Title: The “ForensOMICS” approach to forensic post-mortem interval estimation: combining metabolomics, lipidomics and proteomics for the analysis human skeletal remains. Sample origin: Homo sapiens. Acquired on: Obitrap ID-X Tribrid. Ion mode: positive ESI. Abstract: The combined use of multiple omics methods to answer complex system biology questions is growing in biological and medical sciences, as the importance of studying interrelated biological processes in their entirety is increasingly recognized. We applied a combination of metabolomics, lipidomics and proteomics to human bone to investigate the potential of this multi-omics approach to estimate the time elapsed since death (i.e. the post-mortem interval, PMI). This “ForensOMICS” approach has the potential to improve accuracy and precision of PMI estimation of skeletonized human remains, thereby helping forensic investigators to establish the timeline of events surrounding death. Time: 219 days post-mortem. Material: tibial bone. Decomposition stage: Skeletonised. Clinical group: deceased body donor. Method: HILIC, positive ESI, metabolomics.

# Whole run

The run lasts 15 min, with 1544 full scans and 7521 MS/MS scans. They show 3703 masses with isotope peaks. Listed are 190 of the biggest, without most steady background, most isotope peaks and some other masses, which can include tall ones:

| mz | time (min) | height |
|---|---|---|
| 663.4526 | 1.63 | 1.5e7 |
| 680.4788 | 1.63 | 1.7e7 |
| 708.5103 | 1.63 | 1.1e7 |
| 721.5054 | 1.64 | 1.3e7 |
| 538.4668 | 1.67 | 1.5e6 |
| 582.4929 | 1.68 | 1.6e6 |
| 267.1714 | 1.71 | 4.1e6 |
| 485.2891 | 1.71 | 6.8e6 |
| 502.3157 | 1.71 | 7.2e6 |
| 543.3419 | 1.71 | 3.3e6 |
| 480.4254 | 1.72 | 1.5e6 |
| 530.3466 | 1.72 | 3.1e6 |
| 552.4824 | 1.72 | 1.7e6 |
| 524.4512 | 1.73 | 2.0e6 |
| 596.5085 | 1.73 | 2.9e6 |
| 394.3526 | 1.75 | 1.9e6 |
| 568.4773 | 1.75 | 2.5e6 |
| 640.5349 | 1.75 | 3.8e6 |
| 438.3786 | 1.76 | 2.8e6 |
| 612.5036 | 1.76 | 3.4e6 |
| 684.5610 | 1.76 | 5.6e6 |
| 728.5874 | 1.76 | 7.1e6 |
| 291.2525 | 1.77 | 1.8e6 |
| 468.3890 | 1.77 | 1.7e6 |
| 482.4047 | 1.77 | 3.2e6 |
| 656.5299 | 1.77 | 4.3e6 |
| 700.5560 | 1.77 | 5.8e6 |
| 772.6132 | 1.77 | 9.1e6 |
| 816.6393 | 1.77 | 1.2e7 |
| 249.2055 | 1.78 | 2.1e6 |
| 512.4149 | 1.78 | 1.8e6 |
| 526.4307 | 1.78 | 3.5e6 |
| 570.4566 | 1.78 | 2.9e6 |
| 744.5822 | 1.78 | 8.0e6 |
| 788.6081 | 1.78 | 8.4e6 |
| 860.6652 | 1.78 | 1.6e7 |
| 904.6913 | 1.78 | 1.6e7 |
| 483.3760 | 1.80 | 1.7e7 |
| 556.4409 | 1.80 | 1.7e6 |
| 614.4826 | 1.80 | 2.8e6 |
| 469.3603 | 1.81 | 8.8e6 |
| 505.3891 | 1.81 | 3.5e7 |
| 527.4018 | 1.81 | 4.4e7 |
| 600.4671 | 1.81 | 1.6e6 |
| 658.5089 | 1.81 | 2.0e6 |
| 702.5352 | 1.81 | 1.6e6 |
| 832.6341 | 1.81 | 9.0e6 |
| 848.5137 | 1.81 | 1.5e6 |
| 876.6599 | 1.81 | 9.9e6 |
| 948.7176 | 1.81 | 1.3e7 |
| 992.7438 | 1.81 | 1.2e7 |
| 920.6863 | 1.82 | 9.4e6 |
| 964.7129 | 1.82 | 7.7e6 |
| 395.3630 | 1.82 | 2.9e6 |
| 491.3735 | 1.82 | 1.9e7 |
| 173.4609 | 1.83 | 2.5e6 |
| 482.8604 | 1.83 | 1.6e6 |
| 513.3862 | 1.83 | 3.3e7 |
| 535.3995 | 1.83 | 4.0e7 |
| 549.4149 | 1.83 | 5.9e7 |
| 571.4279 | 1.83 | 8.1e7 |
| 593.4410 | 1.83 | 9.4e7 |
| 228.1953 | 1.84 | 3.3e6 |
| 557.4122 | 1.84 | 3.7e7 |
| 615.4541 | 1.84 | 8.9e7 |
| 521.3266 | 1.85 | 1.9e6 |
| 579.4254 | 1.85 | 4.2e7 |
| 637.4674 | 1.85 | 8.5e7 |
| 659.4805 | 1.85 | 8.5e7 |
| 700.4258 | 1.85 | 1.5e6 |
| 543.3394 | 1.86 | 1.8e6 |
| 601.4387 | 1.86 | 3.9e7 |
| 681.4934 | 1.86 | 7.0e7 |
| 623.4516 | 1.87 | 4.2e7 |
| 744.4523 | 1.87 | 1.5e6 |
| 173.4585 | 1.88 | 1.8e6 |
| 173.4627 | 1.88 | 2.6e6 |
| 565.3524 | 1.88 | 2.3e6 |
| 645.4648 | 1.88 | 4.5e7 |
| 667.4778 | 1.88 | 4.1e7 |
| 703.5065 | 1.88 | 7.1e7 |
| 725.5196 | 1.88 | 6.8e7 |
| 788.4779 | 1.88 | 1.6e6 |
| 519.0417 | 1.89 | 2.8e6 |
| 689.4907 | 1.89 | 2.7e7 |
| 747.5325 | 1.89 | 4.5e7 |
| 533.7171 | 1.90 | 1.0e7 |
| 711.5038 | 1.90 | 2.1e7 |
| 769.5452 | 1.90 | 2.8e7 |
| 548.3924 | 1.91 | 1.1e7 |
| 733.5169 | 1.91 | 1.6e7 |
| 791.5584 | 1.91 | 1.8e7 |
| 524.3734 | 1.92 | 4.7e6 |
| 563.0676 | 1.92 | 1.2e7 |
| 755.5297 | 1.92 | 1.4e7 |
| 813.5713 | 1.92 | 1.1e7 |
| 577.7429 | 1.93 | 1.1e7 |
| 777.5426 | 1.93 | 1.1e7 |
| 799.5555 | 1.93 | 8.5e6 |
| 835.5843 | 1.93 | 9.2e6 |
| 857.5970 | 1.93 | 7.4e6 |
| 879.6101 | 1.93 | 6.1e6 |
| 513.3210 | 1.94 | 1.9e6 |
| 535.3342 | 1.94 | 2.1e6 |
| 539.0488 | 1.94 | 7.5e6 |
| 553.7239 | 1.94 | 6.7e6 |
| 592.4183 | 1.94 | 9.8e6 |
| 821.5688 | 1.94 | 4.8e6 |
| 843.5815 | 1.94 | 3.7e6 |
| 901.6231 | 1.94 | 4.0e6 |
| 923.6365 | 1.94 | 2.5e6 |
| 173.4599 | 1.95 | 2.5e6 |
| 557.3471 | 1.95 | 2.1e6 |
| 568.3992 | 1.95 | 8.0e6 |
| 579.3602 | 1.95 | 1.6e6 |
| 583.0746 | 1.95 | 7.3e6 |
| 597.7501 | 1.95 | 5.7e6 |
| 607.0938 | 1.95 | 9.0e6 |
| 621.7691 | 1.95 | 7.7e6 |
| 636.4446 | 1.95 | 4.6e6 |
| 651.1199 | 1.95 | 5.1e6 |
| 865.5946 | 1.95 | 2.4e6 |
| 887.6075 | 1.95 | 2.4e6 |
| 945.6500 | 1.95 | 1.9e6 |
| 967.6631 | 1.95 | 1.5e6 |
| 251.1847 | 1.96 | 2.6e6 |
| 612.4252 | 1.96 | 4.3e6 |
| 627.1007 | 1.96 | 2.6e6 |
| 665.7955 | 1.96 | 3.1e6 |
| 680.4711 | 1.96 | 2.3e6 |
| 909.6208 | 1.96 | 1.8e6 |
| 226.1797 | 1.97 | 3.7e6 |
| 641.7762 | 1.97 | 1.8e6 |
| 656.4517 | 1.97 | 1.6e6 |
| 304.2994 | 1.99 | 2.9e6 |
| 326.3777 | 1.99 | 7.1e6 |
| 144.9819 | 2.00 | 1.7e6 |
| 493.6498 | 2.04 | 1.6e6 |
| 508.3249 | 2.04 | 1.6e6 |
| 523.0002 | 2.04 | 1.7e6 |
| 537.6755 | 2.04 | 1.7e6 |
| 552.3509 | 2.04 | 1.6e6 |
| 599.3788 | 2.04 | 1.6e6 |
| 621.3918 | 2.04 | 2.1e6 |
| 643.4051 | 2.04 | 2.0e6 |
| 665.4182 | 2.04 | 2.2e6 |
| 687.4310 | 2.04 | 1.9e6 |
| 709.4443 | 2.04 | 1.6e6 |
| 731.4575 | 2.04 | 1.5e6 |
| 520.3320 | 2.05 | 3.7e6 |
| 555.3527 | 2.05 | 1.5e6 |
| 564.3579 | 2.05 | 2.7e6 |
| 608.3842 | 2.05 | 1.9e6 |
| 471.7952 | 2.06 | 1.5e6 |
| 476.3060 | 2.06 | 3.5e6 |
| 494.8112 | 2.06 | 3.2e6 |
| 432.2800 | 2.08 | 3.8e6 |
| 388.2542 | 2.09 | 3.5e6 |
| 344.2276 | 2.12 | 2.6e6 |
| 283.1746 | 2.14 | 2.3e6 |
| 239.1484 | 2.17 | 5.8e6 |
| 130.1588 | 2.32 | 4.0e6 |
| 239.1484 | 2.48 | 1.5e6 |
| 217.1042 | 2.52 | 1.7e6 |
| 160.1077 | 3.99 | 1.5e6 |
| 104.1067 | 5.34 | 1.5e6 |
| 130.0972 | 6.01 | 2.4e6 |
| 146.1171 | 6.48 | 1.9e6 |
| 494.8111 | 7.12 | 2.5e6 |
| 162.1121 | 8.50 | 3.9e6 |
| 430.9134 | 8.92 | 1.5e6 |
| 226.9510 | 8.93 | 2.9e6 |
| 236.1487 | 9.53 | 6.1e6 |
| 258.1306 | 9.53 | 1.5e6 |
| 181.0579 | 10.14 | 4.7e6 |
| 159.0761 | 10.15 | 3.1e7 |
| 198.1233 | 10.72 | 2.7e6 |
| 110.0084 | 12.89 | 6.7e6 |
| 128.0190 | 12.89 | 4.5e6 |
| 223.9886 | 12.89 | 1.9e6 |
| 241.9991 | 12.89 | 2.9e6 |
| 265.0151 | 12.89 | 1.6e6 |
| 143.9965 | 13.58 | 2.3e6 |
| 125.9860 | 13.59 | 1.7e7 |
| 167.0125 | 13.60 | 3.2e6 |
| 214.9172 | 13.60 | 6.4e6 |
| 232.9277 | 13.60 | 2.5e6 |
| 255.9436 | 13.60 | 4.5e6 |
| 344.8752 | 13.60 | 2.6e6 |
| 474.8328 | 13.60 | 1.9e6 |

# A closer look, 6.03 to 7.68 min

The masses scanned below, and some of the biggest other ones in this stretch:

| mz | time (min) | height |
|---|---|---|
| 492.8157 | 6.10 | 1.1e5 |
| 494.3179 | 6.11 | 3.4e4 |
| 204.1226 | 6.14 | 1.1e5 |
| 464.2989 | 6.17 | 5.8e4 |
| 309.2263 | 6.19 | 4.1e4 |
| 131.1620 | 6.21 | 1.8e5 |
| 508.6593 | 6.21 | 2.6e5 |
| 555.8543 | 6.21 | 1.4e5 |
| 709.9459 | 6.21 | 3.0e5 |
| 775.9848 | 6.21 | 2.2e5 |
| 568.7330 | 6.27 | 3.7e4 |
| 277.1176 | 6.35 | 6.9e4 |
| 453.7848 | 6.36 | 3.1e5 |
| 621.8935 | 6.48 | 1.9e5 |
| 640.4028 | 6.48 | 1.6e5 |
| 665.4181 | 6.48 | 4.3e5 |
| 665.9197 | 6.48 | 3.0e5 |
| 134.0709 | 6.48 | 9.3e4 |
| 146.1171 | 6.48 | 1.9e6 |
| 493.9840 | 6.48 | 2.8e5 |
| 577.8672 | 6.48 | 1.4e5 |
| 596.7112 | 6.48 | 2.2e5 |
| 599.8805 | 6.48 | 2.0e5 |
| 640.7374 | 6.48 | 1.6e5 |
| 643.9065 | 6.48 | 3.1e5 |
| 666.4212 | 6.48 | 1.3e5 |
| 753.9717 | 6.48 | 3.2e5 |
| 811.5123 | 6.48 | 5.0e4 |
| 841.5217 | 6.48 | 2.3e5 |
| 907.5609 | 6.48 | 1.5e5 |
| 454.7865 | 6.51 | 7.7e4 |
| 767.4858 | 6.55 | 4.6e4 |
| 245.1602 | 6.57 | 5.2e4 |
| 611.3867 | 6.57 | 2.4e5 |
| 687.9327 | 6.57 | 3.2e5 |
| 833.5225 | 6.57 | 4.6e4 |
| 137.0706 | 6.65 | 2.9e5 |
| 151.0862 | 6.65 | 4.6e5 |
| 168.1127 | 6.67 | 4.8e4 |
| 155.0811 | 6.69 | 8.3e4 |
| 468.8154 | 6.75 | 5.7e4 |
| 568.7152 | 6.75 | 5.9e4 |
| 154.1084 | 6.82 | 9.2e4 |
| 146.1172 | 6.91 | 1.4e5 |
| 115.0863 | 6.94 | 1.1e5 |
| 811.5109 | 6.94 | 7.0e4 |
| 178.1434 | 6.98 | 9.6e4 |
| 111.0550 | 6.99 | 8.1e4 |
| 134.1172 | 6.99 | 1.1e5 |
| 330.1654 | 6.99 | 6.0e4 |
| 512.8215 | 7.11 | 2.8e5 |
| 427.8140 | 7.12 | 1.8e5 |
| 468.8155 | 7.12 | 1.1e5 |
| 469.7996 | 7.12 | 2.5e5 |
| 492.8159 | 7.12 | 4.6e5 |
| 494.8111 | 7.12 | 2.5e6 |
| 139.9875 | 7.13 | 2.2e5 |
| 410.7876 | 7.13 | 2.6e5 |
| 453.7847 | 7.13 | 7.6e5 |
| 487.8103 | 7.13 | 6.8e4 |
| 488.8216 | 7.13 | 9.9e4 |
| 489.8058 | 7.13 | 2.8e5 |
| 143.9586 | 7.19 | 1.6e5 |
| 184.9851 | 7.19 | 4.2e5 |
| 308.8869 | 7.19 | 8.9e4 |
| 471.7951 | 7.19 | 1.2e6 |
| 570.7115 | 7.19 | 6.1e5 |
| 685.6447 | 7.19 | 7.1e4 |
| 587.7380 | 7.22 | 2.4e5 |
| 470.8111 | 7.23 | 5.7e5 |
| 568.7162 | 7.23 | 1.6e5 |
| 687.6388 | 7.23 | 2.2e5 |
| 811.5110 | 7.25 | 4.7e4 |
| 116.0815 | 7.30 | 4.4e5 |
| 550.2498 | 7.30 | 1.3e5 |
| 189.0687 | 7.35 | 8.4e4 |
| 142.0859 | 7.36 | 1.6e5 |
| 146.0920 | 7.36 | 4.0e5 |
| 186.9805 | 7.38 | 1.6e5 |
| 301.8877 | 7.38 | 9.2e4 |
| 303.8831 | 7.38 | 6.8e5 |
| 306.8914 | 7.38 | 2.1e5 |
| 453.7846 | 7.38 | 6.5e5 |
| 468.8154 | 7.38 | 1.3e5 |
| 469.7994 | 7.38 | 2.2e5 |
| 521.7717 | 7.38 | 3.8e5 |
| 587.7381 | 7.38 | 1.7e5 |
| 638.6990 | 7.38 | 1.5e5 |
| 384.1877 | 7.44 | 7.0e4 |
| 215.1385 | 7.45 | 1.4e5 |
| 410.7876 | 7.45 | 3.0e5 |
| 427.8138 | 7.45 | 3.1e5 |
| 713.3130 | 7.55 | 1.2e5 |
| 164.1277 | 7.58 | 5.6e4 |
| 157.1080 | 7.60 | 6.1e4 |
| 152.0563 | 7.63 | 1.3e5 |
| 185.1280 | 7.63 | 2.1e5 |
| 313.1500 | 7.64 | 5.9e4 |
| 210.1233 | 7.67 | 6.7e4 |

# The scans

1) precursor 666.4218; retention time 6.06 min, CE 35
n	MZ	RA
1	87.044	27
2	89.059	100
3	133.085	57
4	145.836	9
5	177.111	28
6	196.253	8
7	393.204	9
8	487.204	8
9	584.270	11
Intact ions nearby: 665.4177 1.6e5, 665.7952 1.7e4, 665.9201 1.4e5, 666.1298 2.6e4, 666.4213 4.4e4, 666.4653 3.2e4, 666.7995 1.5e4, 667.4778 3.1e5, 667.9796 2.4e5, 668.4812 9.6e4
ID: No annotation. The spectrum may be mixed.

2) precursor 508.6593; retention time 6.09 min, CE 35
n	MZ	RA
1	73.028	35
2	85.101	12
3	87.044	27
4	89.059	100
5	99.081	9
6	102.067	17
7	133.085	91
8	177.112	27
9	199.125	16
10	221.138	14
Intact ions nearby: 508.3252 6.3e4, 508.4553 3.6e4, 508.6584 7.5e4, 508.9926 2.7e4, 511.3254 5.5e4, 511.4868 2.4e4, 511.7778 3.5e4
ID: No annotation. The spectrum may be mixed.

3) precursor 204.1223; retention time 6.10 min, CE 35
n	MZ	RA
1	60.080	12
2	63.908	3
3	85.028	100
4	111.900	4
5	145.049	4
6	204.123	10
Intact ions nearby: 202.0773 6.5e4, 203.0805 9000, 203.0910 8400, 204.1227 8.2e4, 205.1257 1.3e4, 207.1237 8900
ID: The ion is C9H18NO4+. Class: Carboxylic acids and derivatives.
Peak assignments: 60.080 = C3H10N+ | 85.028 = C4H5O2+ | 145.049 = C6H9O4+ (C3H9N lost) | 204.123 = C9H18NO4+ precursor

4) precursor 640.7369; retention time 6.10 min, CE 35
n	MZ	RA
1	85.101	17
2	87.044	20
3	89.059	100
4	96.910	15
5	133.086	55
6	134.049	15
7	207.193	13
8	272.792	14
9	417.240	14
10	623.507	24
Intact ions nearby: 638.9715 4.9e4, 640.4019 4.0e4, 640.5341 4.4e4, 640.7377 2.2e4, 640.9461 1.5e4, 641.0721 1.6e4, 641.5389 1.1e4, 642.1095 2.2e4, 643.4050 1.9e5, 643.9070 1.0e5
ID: Unassigned. The spectrum may be mixed.

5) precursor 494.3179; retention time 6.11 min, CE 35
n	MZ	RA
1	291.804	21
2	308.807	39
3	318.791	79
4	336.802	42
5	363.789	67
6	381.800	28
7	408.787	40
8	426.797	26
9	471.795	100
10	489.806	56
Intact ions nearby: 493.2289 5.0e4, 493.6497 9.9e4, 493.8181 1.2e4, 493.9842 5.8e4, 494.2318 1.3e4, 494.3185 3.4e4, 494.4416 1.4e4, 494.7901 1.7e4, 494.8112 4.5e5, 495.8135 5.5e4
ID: No confident match or formula. The spectrum may be mixed.

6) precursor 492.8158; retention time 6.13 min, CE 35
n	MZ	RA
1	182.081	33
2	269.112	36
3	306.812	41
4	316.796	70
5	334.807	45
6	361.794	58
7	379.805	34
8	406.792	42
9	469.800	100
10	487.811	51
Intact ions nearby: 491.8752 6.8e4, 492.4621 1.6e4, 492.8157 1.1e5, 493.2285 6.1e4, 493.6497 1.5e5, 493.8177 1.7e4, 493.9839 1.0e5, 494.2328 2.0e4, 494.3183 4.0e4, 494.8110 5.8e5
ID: Likely inorganic or metal-containing ion.

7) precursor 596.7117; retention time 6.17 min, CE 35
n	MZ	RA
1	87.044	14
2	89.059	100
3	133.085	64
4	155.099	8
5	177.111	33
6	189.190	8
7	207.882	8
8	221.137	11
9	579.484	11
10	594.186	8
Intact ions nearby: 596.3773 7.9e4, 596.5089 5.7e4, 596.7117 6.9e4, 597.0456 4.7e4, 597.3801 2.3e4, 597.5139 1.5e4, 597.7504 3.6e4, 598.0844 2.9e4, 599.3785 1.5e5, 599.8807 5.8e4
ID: Unknown. The spectrum may be mixed.

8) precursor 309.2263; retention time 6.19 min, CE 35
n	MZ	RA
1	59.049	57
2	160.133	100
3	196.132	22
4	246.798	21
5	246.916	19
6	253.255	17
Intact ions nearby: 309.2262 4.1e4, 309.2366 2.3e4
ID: Best ion formula, uncertain: C15H33O6+. Much of the strong signal is not assigned to this ion.

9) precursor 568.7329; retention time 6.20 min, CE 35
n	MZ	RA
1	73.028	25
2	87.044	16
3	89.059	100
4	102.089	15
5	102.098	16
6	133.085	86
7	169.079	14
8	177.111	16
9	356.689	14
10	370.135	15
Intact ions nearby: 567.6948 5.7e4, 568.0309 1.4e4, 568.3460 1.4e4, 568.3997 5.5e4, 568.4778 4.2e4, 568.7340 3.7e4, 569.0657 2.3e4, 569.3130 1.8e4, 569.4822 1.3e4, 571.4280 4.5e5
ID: Not annotated. The spectrum may be mixed.

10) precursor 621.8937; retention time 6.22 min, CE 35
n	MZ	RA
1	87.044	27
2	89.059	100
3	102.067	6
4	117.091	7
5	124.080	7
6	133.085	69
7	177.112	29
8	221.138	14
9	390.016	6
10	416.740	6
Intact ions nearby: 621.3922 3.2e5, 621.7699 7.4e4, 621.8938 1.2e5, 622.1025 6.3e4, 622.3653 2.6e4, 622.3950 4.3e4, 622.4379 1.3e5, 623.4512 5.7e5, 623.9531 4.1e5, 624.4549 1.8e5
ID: Not annotated. The spectrum may be mixed.

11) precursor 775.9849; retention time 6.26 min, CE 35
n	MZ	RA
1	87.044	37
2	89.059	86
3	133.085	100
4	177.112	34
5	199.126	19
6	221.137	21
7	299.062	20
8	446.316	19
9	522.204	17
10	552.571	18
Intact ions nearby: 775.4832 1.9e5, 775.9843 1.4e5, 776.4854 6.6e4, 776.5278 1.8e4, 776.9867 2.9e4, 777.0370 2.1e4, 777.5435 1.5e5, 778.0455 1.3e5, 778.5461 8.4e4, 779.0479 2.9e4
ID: No confident match or formula. The spectrum may be mixed.

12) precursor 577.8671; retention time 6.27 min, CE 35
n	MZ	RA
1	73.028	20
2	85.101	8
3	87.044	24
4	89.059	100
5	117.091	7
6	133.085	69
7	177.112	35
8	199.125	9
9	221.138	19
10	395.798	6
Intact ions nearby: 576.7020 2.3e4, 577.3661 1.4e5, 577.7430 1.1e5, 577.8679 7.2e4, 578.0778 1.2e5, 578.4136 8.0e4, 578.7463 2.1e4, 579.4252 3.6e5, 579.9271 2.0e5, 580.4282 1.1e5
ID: Unassigned. The spectrum may be mixed.

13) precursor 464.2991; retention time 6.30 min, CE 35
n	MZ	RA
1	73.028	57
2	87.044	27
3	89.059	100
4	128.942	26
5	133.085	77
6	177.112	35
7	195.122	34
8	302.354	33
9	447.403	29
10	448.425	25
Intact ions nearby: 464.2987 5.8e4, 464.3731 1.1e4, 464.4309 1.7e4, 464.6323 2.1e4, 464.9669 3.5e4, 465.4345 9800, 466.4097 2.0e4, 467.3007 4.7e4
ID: Tentative formulas, best first: C26H42NO6+ 0.15.

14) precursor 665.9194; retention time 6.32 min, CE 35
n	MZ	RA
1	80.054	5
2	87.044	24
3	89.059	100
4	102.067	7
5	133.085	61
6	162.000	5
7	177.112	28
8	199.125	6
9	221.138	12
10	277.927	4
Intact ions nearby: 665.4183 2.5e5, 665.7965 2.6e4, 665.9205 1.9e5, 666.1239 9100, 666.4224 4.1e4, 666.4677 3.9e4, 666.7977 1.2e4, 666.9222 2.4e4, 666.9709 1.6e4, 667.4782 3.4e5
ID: Unassigned. The spectrum may be mixed.

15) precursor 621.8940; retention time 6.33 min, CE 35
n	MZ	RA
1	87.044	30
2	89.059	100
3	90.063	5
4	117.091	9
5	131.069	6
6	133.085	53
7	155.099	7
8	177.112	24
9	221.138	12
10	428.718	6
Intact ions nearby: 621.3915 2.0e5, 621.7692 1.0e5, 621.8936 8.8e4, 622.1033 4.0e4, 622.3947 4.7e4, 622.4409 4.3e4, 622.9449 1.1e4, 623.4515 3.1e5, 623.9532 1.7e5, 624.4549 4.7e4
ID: Unknown. The spectrum may be mixed.

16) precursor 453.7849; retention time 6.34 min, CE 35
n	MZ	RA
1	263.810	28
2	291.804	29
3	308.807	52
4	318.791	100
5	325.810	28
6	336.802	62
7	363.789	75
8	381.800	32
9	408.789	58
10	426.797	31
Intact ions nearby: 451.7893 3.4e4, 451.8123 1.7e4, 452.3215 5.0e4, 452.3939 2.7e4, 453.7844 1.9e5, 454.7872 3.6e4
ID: Likely inorganic or metal-containing ion.

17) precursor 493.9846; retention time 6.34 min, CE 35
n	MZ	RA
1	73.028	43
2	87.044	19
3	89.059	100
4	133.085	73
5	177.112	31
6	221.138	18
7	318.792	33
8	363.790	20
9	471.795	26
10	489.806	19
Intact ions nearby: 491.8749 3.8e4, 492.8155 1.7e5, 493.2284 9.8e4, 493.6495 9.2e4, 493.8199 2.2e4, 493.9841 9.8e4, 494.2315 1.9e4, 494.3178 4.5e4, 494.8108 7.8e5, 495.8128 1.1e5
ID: No annotation. The spectrum may be mixed.

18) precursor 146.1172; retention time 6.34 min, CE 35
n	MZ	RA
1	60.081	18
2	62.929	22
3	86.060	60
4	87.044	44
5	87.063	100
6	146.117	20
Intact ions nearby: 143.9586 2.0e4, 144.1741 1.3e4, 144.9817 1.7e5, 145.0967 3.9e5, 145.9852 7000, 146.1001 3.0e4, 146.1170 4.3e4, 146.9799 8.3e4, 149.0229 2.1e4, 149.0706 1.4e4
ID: The ion is C7H16NO2+.

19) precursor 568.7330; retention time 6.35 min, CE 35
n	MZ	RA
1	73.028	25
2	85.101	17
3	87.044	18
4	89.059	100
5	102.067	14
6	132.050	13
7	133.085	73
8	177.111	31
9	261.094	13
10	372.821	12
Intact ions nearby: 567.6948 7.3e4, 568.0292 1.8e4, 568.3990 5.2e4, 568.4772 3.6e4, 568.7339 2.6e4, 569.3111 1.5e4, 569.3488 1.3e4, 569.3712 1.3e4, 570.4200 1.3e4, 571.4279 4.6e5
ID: No confident match or formula. The spectrum may be mixed.

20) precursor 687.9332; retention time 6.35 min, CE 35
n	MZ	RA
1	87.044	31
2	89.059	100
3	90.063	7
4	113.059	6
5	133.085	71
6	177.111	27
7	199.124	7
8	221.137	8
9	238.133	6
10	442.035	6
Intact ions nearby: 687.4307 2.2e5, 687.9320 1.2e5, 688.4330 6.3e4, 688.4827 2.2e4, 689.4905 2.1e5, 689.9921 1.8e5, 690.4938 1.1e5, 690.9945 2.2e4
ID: Unknown. The spectrum may be mixed.

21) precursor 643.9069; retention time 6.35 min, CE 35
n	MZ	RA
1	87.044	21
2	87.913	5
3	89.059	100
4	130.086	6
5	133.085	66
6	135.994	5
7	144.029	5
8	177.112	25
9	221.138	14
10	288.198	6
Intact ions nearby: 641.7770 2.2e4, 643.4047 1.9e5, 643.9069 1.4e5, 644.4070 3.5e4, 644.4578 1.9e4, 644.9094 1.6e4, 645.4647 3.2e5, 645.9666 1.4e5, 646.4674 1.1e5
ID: No confident match or formula. The spectrum may be mixed.

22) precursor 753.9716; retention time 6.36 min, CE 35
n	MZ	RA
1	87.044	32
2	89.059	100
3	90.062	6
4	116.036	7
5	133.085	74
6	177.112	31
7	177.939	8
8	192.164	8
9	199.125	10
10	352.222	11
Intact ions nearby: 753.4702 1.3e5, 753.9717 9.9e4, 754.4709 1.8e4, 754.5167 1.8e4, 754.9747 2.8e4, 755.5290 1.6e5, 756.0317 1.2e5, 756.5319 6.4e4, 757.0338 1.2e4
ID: Unassigned. The spectrum may be mixed.

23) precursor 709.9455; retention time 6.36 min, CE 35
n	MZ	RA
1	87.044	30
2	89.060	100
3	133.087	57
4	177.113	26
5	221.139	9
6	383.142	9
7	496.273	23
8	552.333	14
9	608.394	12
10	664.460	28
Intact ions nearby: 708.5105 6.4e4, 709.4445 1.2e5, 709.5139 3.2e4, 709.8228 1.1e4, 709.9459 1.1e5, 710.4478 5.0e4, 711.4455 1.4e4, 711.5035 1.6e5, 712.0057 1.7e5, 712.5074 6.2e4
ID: Unassigned. The spectrum may be mixed.

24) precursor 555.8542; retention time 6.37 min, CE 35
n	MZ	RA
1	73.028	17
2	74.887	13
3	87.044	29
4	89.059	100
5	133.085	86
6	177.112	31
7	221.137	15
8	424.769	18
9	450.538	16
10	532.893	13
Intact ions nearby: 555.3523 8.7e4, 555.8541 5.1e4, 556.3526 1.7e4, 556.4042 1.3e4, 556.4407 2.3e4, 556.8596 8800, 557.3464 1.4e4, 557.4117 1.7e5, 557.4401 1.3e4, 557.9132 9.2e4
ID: No confident match or formula. The spectrum may be mixed.

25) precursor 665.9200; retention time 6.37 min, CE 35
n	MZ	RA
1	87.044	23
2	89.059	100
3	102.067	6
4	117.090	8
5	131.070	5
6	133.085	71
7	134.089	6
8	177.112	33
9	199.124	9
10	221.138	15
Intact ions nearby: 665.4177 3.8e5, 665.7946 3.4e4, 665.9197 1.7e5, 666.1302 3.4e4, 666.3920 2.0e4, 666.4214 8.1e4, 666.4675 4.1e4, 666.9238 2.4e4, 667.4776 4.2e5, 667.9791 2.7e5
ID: No confident match or formula. The spectrum may be mixed.

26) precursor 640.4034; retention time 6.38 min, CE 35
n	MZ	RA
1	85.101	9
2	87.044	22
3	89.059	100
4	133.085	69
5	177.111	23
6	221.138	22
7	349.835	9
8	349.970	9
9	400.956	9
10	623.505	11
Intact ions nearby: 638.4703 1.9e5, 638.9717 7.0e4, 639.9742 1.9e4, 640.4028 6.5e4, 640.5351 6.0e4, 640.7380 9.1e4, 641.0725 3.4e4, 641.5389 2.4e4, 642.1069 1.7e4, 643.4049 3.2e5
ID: Tentative formulas, best first: C34H58NO10+ 0.46. The spectrum may be mixed.

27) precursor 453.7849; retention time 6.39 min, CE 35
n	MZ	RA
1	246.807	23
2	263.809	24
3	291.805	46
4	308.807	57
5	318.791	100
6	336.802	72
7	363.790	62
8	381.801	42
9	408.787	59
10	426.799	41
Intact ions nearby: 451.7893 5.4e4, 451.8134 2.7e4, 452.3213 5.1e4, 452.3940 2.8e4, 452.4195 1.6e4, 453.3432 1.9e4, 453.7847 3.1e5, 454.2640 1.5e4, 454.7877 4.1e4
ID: Likely inorganic or metal-containing ion.

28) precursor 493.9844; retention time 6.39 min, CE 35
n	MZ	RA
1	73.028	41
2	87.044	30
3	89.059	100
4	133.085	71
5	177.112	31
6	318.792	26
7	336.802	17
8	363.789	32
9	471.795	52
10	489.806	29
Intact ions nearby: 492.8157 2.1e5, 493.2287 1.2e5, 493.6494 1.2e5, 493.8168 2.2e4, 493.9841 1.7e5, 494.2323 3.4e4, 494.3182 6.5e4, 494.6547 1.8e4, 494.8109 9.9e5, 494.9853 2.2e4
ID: Likely multiply charged ion. This ion alone may not settle the call. The spectrum may be mixed.

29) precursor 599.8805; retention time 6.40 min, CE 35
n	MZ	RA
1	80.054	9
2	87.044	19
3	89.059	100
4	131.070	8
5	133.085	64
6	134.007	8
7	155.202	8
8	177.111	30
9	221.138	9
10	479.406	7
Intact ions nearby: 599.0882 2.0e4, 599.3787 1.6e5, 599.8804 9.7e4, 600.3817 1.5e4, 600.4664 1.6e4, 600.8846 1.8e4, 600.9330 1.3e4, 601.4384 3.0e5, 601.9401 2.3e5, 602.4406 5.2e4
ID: Unassigned. The spectrum may be mixed.

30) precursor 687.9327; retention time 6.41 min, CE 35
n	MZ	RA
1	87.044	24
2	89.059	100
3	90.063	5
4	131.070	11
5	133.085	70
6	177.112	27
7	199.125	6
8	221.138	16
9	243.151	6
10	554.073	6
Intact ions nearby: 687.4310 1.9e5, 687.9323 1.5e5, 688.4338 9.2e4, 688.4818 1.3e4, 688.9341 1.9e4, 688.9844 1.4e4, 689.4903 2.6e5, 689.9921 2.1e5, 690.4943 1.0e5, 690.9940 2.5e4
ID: Unknown. The spectrum may be mixed.

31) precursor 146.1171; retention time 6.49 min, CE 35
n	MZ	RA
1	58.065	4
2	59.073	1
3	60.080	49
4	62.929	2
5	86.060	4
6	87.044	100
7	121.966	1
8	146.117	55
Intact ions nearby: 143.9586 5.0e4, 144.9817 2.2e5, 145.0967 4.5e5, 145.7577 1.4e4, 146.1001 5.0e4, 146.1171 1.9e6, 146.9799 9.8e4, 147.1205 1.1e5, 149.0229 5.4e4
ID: The ion is C7H16NO2+.
Peak assignments: 60.080 = C3H10N+ (C4H6O2 lost) | 87.044 = C4H7O2+ (C3H9N lost) | 146.117 = C7H16NO2+ precursor

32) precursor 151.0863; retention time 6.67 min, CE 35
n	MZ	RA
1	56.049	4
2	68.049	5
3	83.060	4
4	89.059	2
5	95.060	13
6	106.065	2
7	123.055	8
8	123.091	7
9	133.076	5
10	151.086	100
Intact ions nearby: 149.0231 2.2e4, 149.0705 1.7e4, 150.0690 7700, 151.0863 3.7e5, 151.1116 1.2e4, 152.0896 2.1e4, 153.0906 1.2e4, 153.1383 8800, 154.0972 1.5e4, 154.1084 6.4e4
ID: The ion is C8H11N2O+.
Peak assignments: 56.049 = C3H6N+ (C5H5NO lost) | 68.049 = C4H6N+ (C4H5NO lost) | 83.060 = C4H7N2+ (C4H4O lost) | 95.060 = C5H7N2+ (C3H4O lost) | 106.065 = C7H8N+ (CH3NO lost) | 123.055 = C6H7N2O+ (C2H4 lost) | 123.091 = C7H11N2+ (CO lost) | 133.076 = C8H9N2+ (H2O lost) | 151.086 = C8H11N2O+ precursor

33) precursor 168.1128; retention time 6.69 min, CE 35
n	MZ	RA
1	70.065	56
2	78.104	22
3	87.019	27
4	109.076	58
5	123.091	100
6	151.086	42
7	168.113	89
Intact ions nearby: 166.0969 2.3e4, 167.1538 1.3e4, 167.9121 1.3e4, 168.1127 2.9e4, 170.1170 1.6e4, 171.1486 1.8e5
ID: The ion is C8H14N3O+.
Peak assignments: 70.065 = C4H8N+ (C4H6N2O lost) | 109.076 = C6H9N2+ (C2H5NO lost) | 123.091 = C7H11N2+ (CH3NO lost) | 151.086 = C8H11N2O+ (NH3 lost) | 168.113 = C8H14N3O+ precursor

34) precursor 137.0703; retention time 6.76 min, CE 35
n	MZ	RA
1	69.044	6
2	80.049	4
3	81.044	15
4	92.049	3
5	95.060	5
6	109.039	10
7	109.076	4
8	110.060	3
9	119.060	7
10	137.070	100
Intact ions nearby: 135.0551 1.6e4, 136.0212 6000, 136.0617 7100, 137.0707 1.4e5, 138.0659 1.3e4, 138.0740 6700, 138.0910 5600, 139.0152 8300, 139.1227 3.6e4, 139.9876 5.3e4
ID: The ion is C7H9N2O+.
Peak assignments: 69.044 = C3H5N2+ (C4H4O lost) | 80.049 = C5H6N+ (C2H3NO lost) | 81.044 = C4H5N2+ (C3H4O lost) | 92.049 = C6H6N+ (CH3NO lost) | 95.060 = C5H7N2+ (C2H2O lost) | 109.039 = C5H5N2O+ (C2H4 lost) | 109.076 = C6H9N2+ (CO lost) | 110.060 = C6H8NO+ (HCN lost) | 119.060 = C7H7N2+ (H2O lost) | 137.070 = C7H9N2O+ precursor

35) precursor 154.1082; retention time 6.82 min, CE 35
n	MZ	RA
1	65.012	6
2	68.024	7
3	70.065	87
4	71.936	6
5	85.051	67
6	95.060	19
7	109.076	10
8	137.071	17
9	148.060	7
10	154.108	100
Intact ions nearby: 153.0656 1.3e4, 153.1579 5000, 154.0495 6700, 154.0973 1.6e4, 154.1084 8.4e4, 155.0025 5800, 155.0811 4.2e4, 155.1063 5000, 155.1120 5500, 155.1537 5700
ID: Likely formula C6H11N5 ([M+H]+, ion C6H12N5+).
Candidates for C6H11N5 [M+H]+, with the chance of each: 0.06 6-propyl-1,3,5-triazine-2,4-diamine, CCCc1nc(N)nc(N)n1 | 0.05 6-propan-2-yl-1,3,5-triazine-2,4-diamine, CC(C)c1nc(N)nc(N)n1 | 0.89 something else
Peak assignments: 70.065 = C4H8N+ (C2H4N4 lost) | 95.060 = C5H7N2+ (CH5N3 lost) | 154.108 = C6H12N5+ precursor

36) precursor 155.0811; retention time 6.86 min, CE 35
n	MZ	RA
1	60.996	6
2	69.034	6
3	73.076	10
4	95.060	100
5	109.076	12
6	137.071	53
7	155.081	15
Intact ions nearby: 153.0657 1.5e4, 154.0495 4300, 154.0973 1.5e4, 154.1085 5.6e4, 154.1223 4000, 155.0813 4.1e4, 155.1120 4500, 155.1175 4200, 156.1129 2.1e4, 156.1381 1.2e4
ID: Likely formula C7H10N2O2 ([M+H]+, ion C7H11N2O2+).
Candidates for C7H10N2O2 [M+H]+, with the chance of each: 0.23 3-(1-methylimidazol-4-yl)propanoic acid, Cn1cnc(CCC(=O)O)c1 | 0.77 something else
Peak assignments: 69.034 = C4H5O+ (C3H6N2O lost) | 73.076 = C3H9N2+ (C4H2O2 lost) | 95.060 = C5H7N2+ (C2H4O2 lost) | 109.076 = C6H9N2+ (CH2O2 lost) | 137.071 = C7H9N2O+ (H2O lost) | 155.081 = C7H11N2O2+ precursor

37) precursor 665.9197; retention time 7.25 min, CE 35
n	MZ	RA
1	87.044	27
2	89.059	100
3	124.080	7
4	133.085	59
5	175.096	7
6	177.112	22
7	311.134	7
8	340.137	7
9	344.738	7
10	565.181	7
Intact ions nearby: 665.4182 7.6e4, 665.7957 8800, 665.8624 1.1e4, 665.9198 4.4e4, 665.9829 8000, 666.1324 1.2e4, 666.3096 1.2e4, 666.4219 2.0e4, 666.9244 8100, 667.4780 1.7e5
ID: Unknown. The spectrum may be mixed.

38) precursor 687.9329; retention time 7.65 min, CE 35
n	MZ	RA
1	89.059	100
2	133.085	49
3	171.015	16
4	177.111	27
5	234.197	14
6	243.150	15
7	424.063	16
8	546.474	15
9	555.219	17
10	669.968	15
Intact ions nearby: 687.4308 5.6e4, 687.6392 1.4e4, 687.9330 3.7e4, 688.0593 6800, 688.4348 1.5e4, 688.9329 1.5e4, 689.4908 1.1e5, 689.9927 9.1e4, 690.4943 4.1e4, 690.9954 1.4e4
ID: Unknown. The spectrum may be mixed.

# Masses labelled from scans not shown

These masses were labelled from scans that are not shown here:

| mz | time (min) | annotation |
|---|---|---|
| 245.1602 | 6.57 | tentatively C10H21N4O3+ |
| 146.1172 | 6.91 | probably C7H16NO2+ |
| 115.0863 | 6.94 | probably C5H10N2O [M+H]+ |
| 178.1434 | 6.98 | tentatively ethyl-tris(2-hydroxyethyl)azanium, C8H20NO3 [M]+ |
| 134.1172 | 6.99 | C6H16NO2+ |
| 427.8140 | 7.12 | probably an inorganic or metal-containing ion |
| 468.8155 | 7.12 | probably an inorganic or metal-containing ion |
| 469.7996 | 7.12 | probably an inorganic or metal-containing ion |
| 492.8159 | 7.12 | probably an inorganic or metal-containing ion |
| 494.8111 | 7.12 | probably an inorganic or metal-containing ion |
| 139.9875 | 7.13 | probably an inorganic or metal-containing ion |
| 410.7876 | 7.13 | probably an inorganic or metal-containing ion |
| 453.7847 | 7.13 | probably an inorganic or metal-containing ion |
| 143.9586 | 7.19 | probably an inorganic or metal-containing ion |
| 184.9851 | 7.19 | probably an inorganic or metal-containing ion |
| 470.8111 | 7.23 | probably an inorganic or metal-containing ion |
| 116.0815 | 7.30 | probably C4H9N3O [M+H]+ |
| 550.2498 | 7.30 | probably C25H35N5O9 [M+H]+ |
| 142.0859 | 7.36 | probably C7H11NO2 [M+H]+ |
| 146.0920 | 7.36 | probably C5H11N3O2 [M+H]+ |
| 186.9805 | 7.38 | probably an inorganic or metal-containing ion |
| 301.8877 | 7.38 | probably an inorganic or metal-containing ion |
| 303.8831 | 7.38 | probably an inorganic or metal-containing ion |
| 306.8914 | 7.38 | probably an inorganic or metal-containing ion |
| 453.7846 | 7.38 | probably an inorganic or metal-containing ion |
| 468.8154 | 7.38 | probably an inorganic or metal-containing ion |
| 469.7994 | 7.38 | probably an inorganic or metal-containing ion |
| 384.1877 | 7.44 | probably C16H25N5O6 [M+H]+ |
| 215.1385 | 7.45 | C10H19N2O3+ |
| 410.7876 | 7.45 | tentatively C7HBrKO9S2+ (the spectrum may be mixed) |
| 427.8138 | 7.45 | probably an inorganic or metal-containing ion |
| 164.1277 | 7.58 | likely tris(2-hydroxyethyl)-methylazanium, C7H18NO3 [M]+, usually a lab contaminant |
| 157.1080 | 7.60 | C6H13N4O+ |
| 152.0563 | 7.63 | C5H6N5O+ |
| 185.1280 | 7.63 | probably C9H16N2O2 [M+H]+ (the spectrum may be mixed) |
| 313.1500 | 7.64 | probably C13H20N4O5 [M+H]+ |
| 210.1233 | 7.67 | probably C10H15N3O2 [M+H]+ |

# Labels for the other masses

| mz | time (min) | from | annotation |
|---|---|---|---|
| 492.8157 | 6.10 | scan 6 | probably an inorganic or metal-containing ion |
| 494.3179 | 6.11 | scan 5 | unknown |
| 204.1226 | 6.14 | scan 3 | C9H18NO4+ |
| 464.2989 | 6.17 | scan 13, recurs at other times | unknown (perhaps background, or a peak's tail) |
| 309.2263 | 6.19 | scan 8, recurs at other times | tentatively C15H33O6+ (the spectrum may be mixed) (perhaps background, or a peak's tail) |
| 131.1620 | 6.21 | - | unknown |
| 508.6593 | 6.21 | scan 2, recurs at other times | unknown (perhaps background, or a peak's tail) |
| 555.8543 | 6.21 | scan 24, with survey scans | probably an isotope peak of 555.3524 |
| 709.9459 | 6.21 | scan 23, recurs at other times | unknown (perhaps background, or a peak's tail) |
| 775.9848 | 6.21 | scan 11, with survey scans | probably an isotope peak of 775.4835 |
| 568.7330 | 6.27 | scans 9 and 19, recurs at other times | unknown (perhaps background, or a peak's tail) |
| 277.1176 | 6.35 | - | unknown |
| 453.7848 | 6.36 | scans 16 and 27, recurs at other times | probably an inorganic or metal-containing ion (perhaps background, or a peak's tail) |
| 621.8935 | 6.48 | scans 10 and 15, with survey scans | probably an isotope peak of 621.3917 |
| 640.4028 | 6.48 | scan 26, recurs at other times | unknown (perhaps background, or a peak's tail) |
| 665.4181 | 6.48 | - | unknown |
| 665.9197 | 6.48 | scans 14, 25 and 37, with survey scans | probably an isotope peak of 665.4181 |
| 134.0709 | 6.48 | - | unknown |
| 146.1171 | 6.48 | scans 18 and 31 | probably C7H16NO2+ |
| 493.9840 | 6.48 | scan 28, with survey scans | probably an isotope peak of 493.6497 |
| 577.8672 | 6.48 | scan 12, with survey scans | probably an isotope peak of 577.3655 |
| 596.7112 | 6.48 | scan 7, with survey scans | probably an isotope peak of 596.3768 |
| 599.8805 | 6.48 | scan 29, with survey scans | probably an isotope peak of 599.3787 |
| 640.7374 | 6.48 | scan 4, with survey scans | probably an isotope peak of 640.4028 |
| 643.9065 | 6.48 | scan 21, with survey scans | probably an isotope peak of 643.4049 |
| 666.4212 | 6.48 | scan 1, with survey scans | probably an isotope peak of 665.4181 |
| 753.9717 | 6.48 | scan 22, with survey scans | probably an isotope peak of 753.4700 |
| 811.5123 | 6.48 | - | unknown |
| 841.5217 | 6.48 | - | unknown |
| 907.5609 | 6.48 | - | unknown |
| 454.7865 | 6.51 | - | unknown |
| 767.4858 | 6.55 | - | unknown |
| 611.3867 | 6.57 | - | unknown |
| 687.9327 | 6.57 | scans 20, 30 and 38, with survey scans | probably an isotope peak of 687.4309 |
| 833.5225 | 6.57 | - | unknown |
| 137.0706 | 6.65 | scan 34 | C7H9N2O+ |
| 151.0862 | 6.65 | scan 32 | C8H11N2O+ |
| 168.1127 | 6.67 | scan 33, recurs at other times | C8H14N3O+ (perhaps background, or a peak's tail) |
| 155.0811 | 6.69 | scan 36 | probably C7H10N2O2 [M+H]+ |
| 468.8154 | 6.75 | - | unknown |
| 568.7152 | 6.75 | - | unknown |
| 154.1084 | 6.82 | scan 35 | probably C6H11N5 [M+H]+ |
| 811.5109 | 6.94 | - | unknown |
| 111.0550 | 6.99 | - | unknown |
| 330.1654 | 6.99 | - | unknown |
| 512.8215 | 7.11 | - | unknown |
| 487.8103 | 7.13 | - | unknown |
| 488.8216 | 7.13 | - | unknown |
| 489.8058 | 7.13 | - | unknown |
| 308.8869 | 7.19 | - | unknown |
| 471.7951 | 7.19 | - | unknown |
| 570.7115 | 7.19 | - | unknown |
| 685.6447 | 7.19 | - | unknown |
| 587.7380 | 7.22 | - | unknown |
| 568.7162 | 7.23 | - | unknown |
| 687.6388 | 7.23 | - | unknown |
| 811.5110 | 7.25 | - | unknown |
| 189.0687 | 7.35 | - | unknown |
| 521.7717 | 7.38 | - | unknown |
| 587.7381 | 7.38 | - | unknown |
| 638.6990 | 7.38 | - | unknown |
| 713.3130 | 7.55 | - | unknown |